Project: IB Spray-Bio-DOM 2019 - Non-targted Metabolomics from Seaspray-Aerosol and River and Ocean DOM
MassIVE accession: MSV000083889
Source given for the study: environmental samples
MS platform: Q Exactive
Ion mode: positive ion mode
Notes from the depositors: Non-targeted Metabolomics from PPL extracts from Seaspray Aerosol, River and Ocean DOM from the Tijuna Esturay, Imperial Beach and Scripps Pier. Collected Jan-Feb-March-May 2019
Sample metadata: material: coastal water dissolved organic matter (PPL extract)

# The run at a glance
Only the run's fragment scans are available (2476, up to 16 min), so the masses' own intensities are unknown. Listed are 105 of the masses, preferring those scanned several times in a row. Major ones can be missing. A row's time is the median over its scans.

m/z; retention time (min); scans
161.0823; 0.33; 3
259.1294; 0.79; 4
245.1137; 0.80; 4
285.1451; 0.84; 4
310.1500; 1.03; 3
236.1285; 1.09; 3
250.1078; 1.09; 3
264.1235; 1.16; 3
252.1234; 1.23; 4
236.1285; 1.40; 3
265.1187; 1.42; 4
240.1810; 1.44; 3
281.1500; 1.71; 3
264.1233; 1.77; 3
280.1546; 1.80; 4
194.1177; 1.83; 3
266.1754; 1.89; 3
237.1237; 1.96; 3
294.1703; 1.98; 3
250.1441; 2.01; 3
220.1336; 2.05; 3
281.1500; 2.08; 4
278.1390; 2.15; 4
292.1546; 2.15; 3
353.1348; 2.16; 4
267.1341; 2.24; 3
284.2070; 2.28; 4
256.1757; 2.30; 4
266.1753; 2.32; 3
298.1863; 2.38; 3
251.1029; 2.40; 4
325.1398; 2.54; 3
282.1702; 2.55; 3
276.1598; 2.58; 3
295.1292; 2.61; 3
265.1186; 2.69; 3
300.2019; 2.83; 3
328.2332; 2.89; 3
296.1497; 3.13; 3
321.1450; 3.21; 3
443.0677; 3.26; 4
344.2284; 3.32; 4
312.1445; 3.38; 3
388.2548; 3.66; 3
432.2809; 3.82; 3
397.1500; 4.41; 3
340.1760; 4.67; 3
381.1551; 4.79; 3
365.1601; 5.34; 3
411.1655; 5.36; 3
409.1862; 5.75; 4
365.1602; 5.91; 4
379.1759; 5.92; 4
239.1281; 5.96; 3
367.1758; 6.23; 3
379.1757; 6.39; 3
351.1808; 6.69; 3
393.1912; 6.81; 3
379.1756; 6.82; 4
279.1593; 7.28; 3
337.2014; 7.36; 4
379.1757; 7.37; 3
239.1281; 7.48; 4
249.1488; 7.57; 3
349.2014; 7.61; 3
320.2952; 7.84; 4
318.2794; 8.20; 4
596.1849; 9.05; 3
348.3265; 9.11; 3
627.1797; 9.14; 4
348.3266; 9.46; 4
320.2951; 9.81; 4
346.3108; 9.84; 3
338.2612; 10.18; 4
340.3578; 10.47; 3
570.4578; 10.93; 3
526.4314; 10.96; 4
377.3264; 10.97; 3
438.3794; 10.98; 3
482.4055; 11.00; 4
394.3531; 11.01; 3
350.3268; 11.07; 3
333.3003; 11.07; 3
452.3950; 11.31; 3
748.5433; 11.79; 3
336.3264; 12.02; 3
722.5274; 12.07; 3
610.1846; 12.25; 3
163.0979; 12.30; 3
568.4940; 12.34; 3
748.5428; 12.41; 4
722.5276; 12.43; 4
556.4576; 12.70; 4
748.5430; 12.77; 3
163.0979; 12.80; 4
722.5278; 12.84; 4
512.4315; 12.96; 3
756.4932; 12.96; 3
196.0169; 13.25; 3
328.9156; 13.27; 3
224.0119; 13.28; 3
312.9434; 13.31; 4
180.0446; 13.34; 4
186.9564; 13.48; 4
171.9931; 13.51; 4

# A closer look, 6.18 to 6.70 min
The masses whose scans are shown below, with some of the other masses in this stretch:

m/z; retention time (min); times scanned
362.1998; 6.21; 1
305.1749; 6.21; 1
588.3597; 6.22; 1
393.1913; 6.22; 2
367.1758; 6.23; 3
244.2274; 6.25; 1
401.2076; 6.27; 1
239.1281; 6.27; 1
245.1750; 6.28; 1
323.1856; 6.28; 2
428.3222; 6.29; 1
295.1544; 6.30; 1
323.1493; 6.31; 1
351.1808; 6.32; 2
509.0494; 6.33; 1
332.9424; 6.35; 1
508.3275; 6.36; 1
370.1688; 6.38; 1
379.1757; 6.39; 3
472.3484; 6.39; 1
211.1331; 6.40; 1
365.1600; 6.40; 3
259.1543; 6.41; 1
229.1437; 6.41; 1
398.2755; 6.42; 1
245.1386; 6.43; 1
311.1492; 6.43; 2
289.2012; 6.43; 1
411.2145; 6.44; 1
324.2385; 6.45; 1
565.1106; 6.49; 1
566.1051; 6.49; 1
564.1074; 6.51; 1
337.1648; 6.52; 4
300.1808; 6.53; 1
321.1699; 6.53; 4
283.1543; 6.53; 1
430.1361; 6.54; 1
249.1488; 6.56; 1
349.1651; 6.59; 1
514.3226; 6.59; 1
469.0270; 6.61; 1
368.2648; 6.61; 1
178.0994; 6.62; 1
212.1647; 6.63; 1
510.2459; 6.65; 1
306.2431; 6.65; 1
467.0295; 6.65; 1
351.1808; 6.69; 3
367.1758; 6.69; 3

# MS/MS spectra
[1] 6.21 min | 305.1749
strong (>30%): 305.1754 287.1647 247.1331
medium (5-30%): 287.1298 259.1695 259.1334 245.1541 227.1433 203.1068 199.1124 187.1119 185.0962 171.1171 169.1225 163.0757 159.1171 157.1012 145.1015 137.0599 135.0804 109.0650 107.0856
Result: Composition C18H25O4+; not identified further. Estimated probability 0.98.
Assigned peaks: 107.0856 C8H11+ (C10H14O4 lost); 109.0650 C7H9O+ (C11H16O3 lost); 135.0804 C9H11O+ (C9H14O3 lost); 137.0599 C8H9O2+ (C10H16O2 lost); 145.1015 C11H13+ (C7H12O4 lost); 157.1012 C12H13+ (C6H12O4 lost); 159.1171 C12H15+ (C6H10O4 lost); 163.0757 C10H11O2+ (C8H14O2 lost); 169.1225 C10H17O2+ (C8H8O2 lost); 171.1171 C13H15+ (C5H10O4 lost); 185.0962 C13H13O+ (C5H12O3 lost); 187.1119 C13H15O+ (C5H10O3 lost); 199.1124 C14H15O+ (C4H10O3 lost); 203.1068 C13H15O2+ (C5H10O2 lost); 227.1433 C16H19O+ (C2H6O3 lost); 245.1541 C16H21O2+ (C2H4O2 lost); 247.1331 C15H19O3+ (C3H6O lost); 259.1334 C16H19O3+ (C2H6O lost); 259.1695 C17H23O2+ (CH2O2 lost); 287.1647 C18H23O3+ (H2O lost); 305.1754 precursor

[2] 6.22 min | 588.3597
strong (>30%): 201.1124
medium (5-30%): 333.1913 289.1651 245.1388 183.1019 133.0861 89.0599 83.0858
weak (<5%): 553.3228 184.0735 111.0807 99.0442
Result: C26H54NO13+; most likely C26H50O13 as [M+NH4]+. No structure assigned. Estimated probability 0.99. Likely class: Fatty Acyls.
Assigned peaks: 83.0858 C6H11+; 89.0599 C4H9O2+; 111.0807 C7H11O+; 133.0861 C6H13O3+; 183.1019 C10H15O3+; 201.1124 C10H17O4+; 245.1388 C12H21O5+; 289.1651 C14H25O6+; 553.3228 C26H49O12+ (H2O + NH3 lost)
Chance of each structure for C26H50O13 [M+NH4]+: O=C(CCCCCCC(=O)OCCOCCOCCOCCOCCO)OCCOCCOCCOCCO (in silico) 0.19; something else 0.81

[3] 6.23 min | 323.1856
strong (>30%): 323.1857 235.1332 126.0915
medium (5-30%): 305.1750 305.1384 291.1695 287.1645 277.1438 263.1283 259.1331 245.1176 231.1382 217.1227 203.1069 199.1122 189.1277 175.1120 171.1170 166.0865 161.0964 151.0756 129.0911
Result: Composition C18H27O5+; not identified further. Estimated probability 0.99.
Assigned peaks: 129.0911 C7H13O2+ (C11H14O3 lost); 151.0756 C9H11O2+ (C9H16O3 lost); 161.0964 C11H13O+ (C7H14O4 lost); 171.1170 C13H15+ (C5H12O5 lost); 175.1120 C12H15O+ (C6H12O4 lost); 189.1277 C13H17O+ (C5H10O4 lost); 203.1069 C13H15O2+ (C5H12O3 lost); 217.1227 C14H17O2+ (C4H10O3 lost); 231.1382 C15H19O2+ (C3H8O3 lost); 235.1332 C14H19O3+ (C4H8O2 lost); 245.1176 C15H17O3+; 259.1331 C16H19O3+; 263.1283 C15H19O4+ (C3H8O lost); 277.1438 C16H21O4+ (C2H6O lost); 287.1645 C18H23O3+ (2 H2O lost); 305.1750 C18H25O4+ (H2O lost); 323.1857 precursor

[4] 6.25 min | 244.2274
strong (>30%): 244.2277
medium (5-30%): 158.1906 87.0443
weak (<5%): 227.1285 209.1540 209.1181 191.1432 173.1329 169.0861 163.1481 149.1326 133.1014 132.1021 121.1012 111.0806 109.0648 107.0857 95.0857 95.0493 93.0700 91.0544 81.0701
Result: Composition C14H30NO2+; not identified further. Estimated probability 0.97.
Assigned peaks: 81.0701 C6H9+; 87.0443 C4H7O2+ (C10H23N lost); 91.0544 C7H7+; 93.0700 C7H9+; 95.0493 C6H7O+; 95.0857 C7H11+; 107.0857 C8H11+; 109.0648 C7H9O+; 111.0806 C7H11O+; 121.1012 C9H13+; 132.1021 C6H14NO2+ (C8H16 lost); 133.1014 C10H13+; 149.1326 C11H17+; 158.1906 C10H24N+ (C4H6O2 lost); 163.1481 C12H19+; 244.2277 precursor

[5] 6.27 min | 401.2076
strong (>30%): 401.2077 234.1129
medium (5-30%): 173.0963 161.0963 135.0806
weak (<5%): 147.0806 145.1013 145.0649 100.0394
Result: C22H29N2O5+; most likely C22H28N2O5 as [M+H]+. No structure assigned. Estimated probability 0.88.
Assigned peaks: 100.0394 C4H6NO2+; 135.0806 C9H11O+; 145.1013 C11H13+; 147.0806 C10H11O+; 161.0963 C11H13O+; 173.0963 C12H13O+; 234.1129 C13H16NO3+ (C9H13NO2 lost); 401.2077 precursor
Chance of each structure for C22H28N2O5 [M+H]+: CC(Cc1ccc(OCC2CNC(=O)O2)cc1)NCC(O)COc1ccccc1 (in silico) 0.20; something else 0.80

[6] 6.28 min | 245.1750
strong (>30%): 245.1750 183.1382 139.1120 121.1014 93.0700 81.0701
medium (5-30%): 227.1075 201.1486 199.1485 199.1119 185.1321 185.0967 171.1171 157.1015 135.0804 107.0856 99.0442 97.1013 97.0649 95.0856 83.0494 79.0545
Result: Composition C13H25O4+; not identified further. Estimated probability 1.00.
Assigned peaks: 79.0545 C6H7+; 81.0701 C6H9+ (C7H16O4 lost); 83.0494 C5H7O+ (C8H18O3 lost); 93.0700 C7H9+; 95.0856 C7H11+ (C6H14O4 lost); 97.0649 C6H9O+ (C7H16O3 lost); 97.1013 C7H13+ (C6H12O4 lost); 99.0442 C5H7O2+ (C8H18O2 lost); 107.0856 C8H11+; 121.1014 C9H13+; 139.1120 C9H15O+ (C4H10O3 lost); 157.1015 C12H13+; 183.1382 C11H19O2+ (C2H6O2 lost); 201.1486 C11H21O3+ (C2H4O lost); 245.1750 precursor

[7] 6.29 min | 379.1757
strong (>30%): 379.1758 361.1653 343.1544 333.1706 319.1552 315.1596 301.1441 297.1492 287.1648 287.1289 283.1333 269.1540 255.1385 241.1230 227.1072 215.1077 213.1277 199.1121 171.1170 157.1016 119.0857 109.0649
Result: C20H27O7+; most likely C20H26O7 as [M+H]+. No structure assigned. Estimated probability 0.88.
Assigned peaks: 109.0649 C7H9O+; 119.0857 C9H11+; 157.1016 C12H13+; 171.1170 C13H15+; 199.1121 C14H15O+ (C6H12O6 lost); 213.1277 C15H17O+ (C5H10O6 lost); 215.1077 C14H15O2+ (C6H12O5 lost); 227.1072 C15H15O2+ (C5H12O5 lost); 241.1230 C16H17O2+ (C4H10O5 lost); 255.1385 C17H19O2+ (C3H8O5 lost); 269.1540 C18H21O2+ (C2H6O5 lost); 283.1333 C18H19O3+; 287.1289 C17H19O4+ (C3H8O3 lost); 287.1648 C18H23O3+ (C2H4O4 lost); 297.1492 C19H21O3+; 301.1441 C18H21O4+ (C2H6O3 lost); 315.1596 C19H23O4+ (CH2O2 + H2O lost); 319.1552 C18H23O5+ (C2H4O2 lost); 333.1706 C19H25O5+ (CH2O2 lost); 343.1544 C20H23O5+ (2 H2O lost); 361.1653 C20H25O6+ (H2O lost); 379.1758 precursor

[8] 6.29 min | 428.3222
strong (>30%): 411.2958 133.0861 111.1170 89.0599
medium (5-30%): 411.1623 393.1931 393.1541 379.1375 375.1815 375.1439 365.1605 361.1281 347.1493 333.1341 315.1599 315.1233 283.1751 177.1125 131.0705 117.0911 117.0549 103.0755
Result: C20H46NO8+; most likely C20H42O8 as [M+NH4]+. No structure assigned. Estimated probability 0.96.
Assigned peaks: 89.0599 C4H9O2+; 103.0755 C5H11O2+; 111.1170 C8H15+; 117.0549 C5H9O3+; 117.0911 C6H13O2+; 131.0705 C6H11O3+; 133.0861 C6H13O3+; 177.1125 C8H17O4+; 283.1751 C12H27O7+ (C8H19NO lost); 411.2958 C20H43O8+ (NH3 lost)
Chance of each structure for C20H42O8 [M+NH4]+: OCCCCCCCCOCCOCCOCCOCCOCCOCCO 0.13; CCCCCCC(O)COCCOCCOCCOCCOCCOCCO 0.10; something else 0.77

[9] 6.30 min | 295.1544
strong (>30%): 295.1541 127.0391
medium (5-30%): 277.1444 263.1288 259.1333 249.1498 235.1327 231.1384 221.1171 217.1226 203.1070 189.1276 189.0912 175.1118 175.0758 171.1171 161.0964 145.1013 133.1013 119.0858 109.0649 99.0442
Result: C16H23O5+; most likely C16H22O5 as [M+H]+. No structure assigned. Estimated probability 0.85.
Assigned peaks: 99.0442 C5H7O2+ (C11H16O3 lost); 109.0649 C7H9O+ (C9H14O4 lost); 119.0858 C9H11+ (C7H12O5 lost); 127.0391 C6H7O3+ (C10H16O2 lost); 133.1013 C10H13+ (C6H10O5 lost); 145.1013 C11H13+ (C5H10O5 lost); 161.0964 C11H13O+ (C5H10O4 lost); 171.1171 C13H15+ (C3H8O5 lost); 175.0758 C11H11O2+ (C5H12O3 lost); 175.1118 C12H15O+ (C4H8O4 lost); 189.0912 C12H13O2+ (C4H10O3 lost); 189.1276 C13H17O+ (C3H6O4 lost); 203.1070 C13H15O2+ (C3H8O3 lost); 217.1226 C14H17O2+ (C2H6O3 lost); 221.1171 C13H17O3+ (C3H6O2 lost); 231.1384 C15H19O2+ (CH2O2 + H2O lost); 235.1327 C14H19O3+ (C2H4O2 lost); 249.1498 C15H21O3+ (CH2O2 lost); 259.1333 C16H19O3+ (2 H2O lost); 263.1288 C15H19O4+ (CH4O lost); 277.1444 C16H21O4+ (H2O lost); 295.1541 precursor

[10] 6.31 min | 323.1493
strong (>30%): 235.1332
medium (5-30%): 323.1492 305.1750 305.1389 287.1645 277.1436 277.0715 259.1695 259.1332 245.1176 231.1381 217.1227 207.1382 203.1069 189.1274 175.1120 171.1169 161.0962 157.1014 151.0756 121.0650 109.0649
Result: C17H23O6+; most likely C17H22O6 as [M+H]+. No structure assigned. Estimated probability 0.80.
Assigned peaks: 109.0649 C7H9O+; 121.0650 C8H9O+; 151.0756 C9H11O2+ (C8H12O4 lost); 157.1014 C12H13+ (C5H10O6 lost); 161.0962 C11H13O+ (C6H10O5 lost); 171.1169 C13H15+ (C4H8O6 lost); 175.1120 C12H15O+ (C5H8O5 lost); 189.1274 C13H17O+ (C4H6O5 lost); 203.1069 C13H15O2+ (C4H8O4 lost); 207.1382 C13H19O2+ (C4H4O4 lost); 217.1227 C14H17O2+ (C3H6O4 lost); 231.1381 C15H19O2+ (C2H4O4 lost); 235.1332 C14H19O3+ (C3H4O3 lost); 245.1176 C15H17O3+ (C2H6O3 lost); 259.1332 C16H19O3+ (CH2O2 + H2O lost); 277.1436 C16H21O4+ (CH2O2 lost); 305.1389 C17H21O5+ (H2O lost); 323.1492 precursor

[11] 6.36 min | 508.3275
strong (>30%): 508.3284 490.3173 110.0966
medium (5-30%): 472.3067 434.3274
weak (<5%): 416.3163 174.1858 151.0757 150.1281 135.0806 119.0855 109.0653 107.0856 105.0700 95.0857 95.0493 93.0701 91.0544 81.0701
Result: Composition C28H46NO7+; not identified further. Estimated probability 1.00.
Assigned peaks: 81.0701 C6H9+; 91.0544 C7H7+; 93.0701 C7H9+; 109.0653 C7H9O+; 110.0966 C7H12N+; 416.3163 C26H42NO3+ (C2H4O4 lost); 434.3274 C26H44NO4+ (C2H2O3 lost); 472.3067 C28H42NO5+ (2 H2O lost); 490.3173 C28H44NO6+ (H2O lost); 508.3284 precursor

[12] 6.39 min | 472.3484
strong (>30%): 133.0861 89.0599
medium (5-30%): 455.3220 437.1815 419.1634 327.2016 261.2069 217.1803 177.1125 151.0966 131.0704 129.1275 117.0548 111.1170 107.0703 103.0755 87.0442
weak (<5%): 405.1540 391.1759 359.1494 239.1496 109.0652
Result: C22H50NO9+; most likely C22H46O9 as [M+NH4]+. No structure assigned. Estimated probability 0.97.
Assigned peaks: 87.0442 C4H7O2+; 89.0599 C4H9O2+; 103.0755 C5H11O2+; 107.0703 C4H11O3+; 109.0652 C7H9O+; 111.1170 C8H15+; 117.0548 C5H9O3+; 129.1275 C8H17O+; 131.0704 C6H11O3+; 133.0861 C6H13O3+; 151.0966 C6H15O4+; 177.1125 C8H17O4+; 217.1803 C12H25O3+; 239.1496 C10H23O6+; 327.2016 C14H31O8+ (C8H19NO lost); 455.3220 C22H47O9+ (NH3 lost)
Chance of each structure for C22H46O9 [M+NH4]+: CCCCCCC(O)COCCOCCOCCOCCOCCOCCOCCO 0.08; OCCCCCCCCOCCOCCOCCOCCOCCOCCOCCO (in silico) 0.03; something else 0.89

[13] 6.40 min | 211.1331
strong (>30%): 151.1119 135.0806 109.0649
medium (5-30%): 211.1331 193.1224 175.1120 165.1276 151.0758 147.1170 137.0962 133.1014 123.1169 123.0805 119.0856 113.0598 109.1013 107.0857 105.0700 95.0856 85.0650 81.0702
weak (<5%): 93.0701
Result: C12H19O3+; most likely C12H18O3 as [M+H]+. No structure assigned. Estimated probability 0.79.
Assigned peaks: 81.0702 C6H9+ (C6H10O3 lost); 85.0650 C5H9O+ (C7H10O2 lost); 93.0701 C7H9+ (C5H10O3 lost); 95.0856 C7H11+ (C5H8O3 lost); 105.0700 C8H9+ (C4H10O3 lost); 107.0857 C8H11+ (C4H8O3 lost); 109.0649 C7H9O+ (C5H10O2 lost); 109.1013 C8H13+ (C4H6O3 lost); 113.0598 C6H9O2+ (C6H10O lost); 119.0856 C9H11+ (C3H8O3 lost); 123.0805 C8H11O+ (C4H8O2 lost); 123.1169 C9H15+ (C3H4O3 lost); 133.1014 C10H13+ (C2H6O3 lost); 135.0806 C9H11O+ (C3H8O2 lost); 137.0962 C9H13O+ (C3H6O2 lost); 147.1170 C11H15+ (CH2O2 + H2O lost); 151.0758 C9H11O2+ (C3H8O lost); 151.1119 C10H15O+ (C2H4O2 lost); 165.1276 C11H17O+ (CH2O2 lost); 175.1120 C12H15O+ (2 H2O lost); 193.1224 C12H17O2+ (H2O lost); 211.1331 precursor

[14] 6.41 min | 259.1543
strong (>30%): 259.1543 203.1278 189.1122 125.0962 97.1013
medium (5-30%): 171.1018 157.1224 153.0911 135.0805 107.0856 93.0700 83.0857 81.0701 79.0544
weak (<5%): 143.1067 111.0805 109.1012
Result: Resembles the [M+H]+ spectrum of Diethyl 2-methyl-3-oxosuccinate (CCOC(=O)C(=O)C(C)C(=O)OCC, m/z 203.0914); the precursor differs by +C4H8. Formula C13H22O5, [M+H]+. The link is tentative.
Assigned peaks: 79.0544 C6H7+ (C7H16O5 lost); 81.0701 C6H9+ (C7H14O5 lost); 83.0857 C6H11+ (C7H12O5 lost); 93.0700 C7H9+ (C6H14O5 lost); 97.1013 C7H13+ (C6H10O5 lost); 107.0856 C8H11+ (C5H12O5 lost); 125.0962 C8H13O+ (C5H10O4 lost); 135.0805 C9H11O+; 153.0911 C9H13O2+ (C4H10O3 lost); 157.1224 C9H17O2+ (C4H6O3 lost); 203.1278 C10H19O4+ (C3H4O lost); 259.1543 precursor

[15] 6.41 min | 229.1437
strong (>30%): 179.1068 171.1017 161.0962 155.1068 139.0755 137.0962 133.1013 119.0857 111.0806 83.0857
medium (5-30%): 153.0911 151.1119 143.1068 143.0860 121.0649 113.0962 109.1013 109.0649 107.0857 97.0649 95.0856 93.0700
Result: C12H21O4+; most likely C12H20O4 as [M+H]+. No structure assigned. Estimated probability 0.90.
Assigned peaks: 83.0857 C6H11+ (C6H10O4 lost); 93.0700 C7H9+ (C5H12O4 lost); 95.0856 C7H11+ (C5H10O4 lost); 97.0649 C6H9O+ (C6H12O3 lost); 107.0857 C8H11+ (C4H10O4 lost); 109.0649 C7H9O+ (C5H12O3 lost); 109.1013 C8H13+ (C4H8O4 lost); 111.0806 C7H11O+ (C5H10O3 lost); 113.0962 C7H13O+ (C5H8O3 lost); 119.0857 C9H11+; 121.0649 C8H9O+; 133.1013 C10H13+; 137.0962 C9H13O+ (C3H8O3 lost); 139.0755 C8H11O2+ (C4H10O2 lost); 143.0860 C11H11+; 143.1068 C8H15O2+ (C4H6O2 lost); 151.1119 C10H15O+ (C2H6O3 lost); 153.0911 C9H13O2+ (C3H8O2 lost); 155.1068 C9H15O2+ (C3H6O2 lost); 161.0962 C11H13O+; 171.1017 C9H15O3+ (C3H6O lost); 179.1068 C11H15O2+

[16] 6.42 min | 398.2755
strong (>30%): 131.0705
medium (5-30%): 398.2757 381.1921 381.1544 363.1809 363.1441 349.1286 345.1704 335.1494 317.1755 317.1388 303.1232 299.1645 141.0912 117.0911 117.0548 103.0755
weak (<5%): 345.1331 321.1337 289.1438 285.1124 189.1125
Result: C18H40NO8+; most likely C18H36O8 as [M+NH4]+. No structure assigned. Estimated probability 0.95.
Assigned peaks: 103.0755 C5H11O2+; 117.0548 C5H9O3+; 117.0911 C6H13O2+; 131.0705 C6H11O3+; 141.0912 C8H13O2+; 189.1125 C9H17O4+; 398.2757 precursor

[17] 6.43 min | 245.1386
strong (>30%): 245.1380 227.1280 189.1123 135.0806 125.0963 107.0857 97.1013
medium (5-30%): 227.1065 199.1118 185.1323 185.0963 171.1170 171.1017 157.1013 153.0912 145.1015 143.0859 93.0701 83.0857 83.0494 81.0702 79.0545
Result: Composition C12H21O5+; not identified further. Estimated probability 0.98.
Assigned peaks: 79.0545 C6H7+ (C6H14O5 lost); 81.0702 C6H9+ (C6H12O5 lost); 83.0494 C5H7O+ (C7H14O4 lost); 83.0857 C6H11+ (C6H10O5 lost); 93.0701 C7H9+ (C5H12O5 lost); 97.1013 C7H13+ (C5H8O5 lost); 107.0857 C8H11+ (C4H10O5 lost); 125.0963 C8H13O+ (C4H8O4 lost); 135.0806 C9H11O+; 143.0859 C11H11+; 145.1015 C11H13+; 153.0912 C9H13O2+ (C3H8O3 lost); 171.1017 C9H15O3+ (C3H6O2 lost); 189.1123 C9H17O4+ (C3H4O lost); 227.1280 C12H19O4+ (H2O lost); 245.1380 precursor

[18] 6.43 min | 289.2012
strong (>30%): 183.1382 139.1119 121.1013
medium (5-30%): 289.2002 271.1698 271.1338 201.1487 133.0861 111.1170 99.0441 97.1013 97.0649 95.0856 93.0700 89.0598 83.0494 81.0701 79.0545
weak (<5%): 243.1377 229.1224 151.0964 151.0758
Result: Composition C15H29O5+; not identified further. Estimated probability 0.99. Likely class: Fatty Acyls.
Assigned peaks: 79.0545 C6H7+; 81.0701 C6H9+; 83.0494 C5H7O+; 89.0598 C4H9O2+; 93.0700 C7H9+; 95.0856 C7H11+ (C8H18O5 lost); 97.0649 C6H9O+ (C9H20O4 lost); 97.1013 C7H13+ (C8H16O5 lost); 99.0441 C5H7O2+ (C10H22O3 lost); 111.1170 C8H15+ (C7H14O5 lost); 121.1013 C9H13+; 133.0861 C6H13O3+ (C9H16O2 lost); 139.1119 C9H15O+ (C6H14O4 lost); 151.0758 C9H11O2+; 151.0964 C6H15O4+ (C9H14O lost); 183.1382 C11H19O2+ (C4H10O3 lost); 201.1487 C11H21O3+ (C4H8O2 lost); 289.2002 precursor

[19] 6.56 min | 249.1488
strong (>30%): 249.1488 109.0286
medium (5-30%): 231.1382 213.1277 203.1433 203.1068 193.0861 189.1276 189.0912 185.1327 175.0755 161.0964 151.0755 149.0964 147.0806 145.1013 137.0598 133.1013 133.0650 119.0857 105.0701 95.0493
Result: C15H21O3+; most likely C15H20O3 as [M+H]+. No structure assigned. Estimated probability 0.83.
Assigned peaks: 95.0493 C6H7O+ (C9H14O2 lost); 105.0701 C8H9+ (C7H12O3 lost); 109.0286 C6H5O2+ (C9H16O lost); 119.0857 C9H11+ (C6H10O3 lost); 133.0650 C9H9O+ (C6H12O2 lost); 133.1013 C10H13+ (C5H8O3 lost); 137.0598 C8H9O2+ (C7H12O lost); 145.1013 C11H13+ (C4H8O3 lost); 147.0806 C10H11O+ (C5H10O2 lost); 149.0964 C10H13O+ (C5H8O2 lost); 151.0755 C9H11O2+ (C6H10O lost); 161.0964 C11H13O+ (C4H8O2 lost); 175.0755 C11H11O2+ (C4H10O lost); 185.1327 C14H17+ (CH2O2 + H2O lost); 189.0912 C12H13O2+ (C3H8O lost); 189.1276 C13H17O+ (C2H4O2 lost); 193.0861 C11H13O3+ (C4H8 lost); 203.1068 C13H15O2+ (C2H6O lost); 203.1433 C14H19O+ (CH2O2 lost); 213.1277 C15H17O+ (2 H2O lost); 231.1382 C15H19O2+ (H2O lost); 249.1488 precursor

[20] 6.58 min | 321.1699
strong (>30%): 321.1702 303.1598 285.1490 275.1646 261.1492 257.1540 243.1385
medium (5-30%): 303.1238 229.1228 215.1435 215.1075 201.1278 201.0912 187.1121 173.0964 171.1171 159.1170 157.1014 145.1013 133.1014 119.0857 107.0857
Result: C18H25O5+; most likely C18H24O5 as [M+H]+. No structure assigned. Estimated probability 0.90.
Assigned peaks: 107.0857 C8H11+; 119.0857 C9H11+; 133.1014 C10H13+ (C8H12O5 lost); 145.1013 C11H13+ (C7H12O5 lost); 157.1014 C12H13+ (C6H12O5 lost); 159.1170 C12H15+ (C6H10O5 lost); 171.1171 C13H15+ (C5H10O5 lost); 173.0964 C12H13O+ (C6H12O4 lost); 187.1121 C13H15O+ (C5H10O4 lost); 201.0912 C13H13O2+ (C5H12O3 lost); 201.1278 C14H17O+ (C4H8O4 lost); 215.1075 C14H15O2+ (C4H10O3 lost); 215.1435 C15H19O+ (C3H6O4 lost); 229.1228 C15H17O2+ (C3H8O3 lost); 243.1385 C16H19O2+ (C2H6O3 lost); 257.1540 C17H21O2+ (CH2O2 + H2O lost); 261.1492 C16H21O3+ (C2H4O2 lost); 275.1646 C17H23O3+ (CH2O2 lost); 285.1490 C18H21O3+ (2 H2O lost); 303.1598 C18H23O4+ (H2O lost); 321.1702 precursor

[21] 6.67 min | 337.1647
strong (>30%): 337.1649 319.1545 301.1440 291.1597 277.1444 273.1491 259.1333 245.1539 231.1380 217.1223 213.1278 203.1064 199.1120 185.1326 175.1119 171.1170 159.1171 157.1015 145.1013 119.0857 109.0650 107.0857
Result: C18H25O6+; most likely C18H24O6 as [M+H]+. No structure assigned. Estimated probability 0.93.
Assigned peaks: 107.0857 C8H11+; 109.0650 C7H9O+; 119.0857 C9H11+; 145.1013 C11H13+ (C7H12O6 lost); 157.1015 C12H13+ (C6H12O6 lost); 159.1171 C12H15+ (C6H10O6 lost); 171.1170 C13H15+ (C5H10O6 lost); 175.1119 C12H15O+ (C6H10O5 lost); 185.1326 C14H17+ (C4H8O6 lost); 199.1120 C14H15O+ (C4H10O5 lost); 203.1064 C13H15O2+ (C5H10O4 lost); 213.1278 C15H17O+ (C3H8O5 lost); 217.1223 C14H17O2+ (C4H8O4 lost); 231.1380 C15H19O2+ (C3H6O4 lost); 245.1539 C16H21O2+ (C2H4O4 lost); 259.1333 C16H19O3+ (C2H6O3 lost); 273.1491 C17H21O3+ (CH2O2 + H2O lost); 277.1444 C16H21O4+ (C2H4O2 lost); 291.1597 C17H23O4+ (CH2O2 lost); 301.1440 C18H21O4+ (2 H2O lost); 319.1545 C18H23O5+ (H2O lost); 337.1649 precursor

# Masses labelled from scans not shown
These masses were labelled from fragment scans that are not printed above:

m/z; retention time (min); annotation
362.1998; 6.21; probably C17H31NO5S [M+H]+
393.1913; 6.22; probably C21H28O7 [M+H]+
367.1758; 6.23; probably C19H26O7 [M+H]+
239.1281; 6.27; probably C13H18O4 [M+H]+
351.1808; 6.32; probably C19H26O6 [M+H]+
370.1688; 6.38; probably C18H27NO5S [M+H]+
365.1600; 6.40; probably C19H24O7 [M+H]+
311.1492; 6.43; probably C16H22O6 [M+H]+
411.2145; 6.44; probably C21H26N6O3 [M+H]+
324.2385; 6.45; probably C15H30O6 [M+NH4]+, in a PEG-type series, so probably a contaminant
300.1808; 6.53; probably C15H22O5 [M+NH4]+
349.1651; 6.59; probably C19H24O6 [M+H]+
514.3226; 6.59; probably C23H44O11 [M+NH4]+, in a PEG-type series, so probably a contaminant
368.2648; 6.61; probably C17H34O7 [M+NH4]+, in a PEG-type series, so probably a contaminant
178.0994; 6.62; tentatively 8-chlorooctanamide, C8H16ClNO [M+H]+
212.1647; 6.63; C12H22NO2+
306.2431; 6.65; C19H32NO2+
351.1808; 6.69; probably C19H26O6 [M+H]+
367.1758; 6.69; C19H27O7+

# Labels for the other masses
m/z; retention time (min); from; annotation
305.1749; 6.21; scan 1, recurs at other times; C18H25O4+ (perhaps background, or a peak's tail)
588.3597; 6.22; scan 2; probably C26H50O13 [M+NH4]+
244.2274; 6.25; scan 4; C14H30NO2+
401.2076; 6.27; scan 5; probably C22H28N2O5 [M+H]+
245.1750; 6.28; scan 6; C13H25O4+
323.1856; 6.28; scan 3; C18H27O5+
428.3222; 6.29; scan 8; probably C20H42O8 [M+NH4]+
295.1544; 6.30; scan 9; probably C16H22O5 [M+H]+
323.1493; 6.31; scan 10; probably C17H22O6 [M+H]+
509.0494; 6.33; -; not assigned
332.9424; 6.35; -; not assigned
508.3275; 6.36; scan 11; C28H46NO7+
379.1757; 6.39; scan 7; probably C20H26O7 [M+H]+
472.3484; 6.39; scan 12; probably C22H46O9 [M+NH4]+
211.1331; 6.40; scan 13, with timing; probably [M+H-H2O]+ of the molecule that gives 229.1437 (C12H20O4)
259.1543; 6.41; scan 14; probably C13H22O5 [M+H]+
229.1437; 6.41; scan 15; probably C12H20O4 [M+H]+
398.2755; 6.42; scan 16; probably C18H36O8 [M+NH4]+
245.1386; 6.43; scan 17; C12H21O5+
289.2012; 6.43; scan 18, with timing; probably [M+H-H2O]+ of the molecule that gives 324.2385 (C15H30O6), in a PEG-type series, so probably a contaminant
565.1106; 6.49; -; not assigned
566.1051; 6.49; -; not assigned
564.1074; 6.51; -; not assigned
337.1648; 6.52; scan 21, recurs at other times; probably C18H24O6 [M+H]+ (perhaps background, or a peak's tail)
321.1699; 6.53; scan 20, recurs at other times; probably C18H24O5 [M+H]+ (perhaps background, or a peak's tail)
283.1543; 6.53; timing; probably [M+H]+ of the molecule that gives 300.1808 (C15H22O5)
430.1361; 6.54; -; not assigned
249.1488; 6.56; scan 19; probably C15H20O3 [M+H]+
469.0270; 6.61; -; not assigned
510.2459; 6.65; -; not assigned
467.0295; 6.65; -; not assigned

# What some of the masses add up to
- At 6.41 min, 2 masses probably come from one molecule, C12H20O4: 229.1437 [M+H]+ and 211.1331 [M+H-H2O]+.
- At 6.45 min, 2 masses probably come from one molecule, C15H30O6, in a PEG-type series, so probably a contaminant: 324.2385 [M+NH4]+ and 289.2012 [M+H-H2O]+.
- At 6.53 min, 2 masses probably come from one molecule, C15H22O5: 300.1808 [M+NH4]+ and 283.1543 [M+H]+.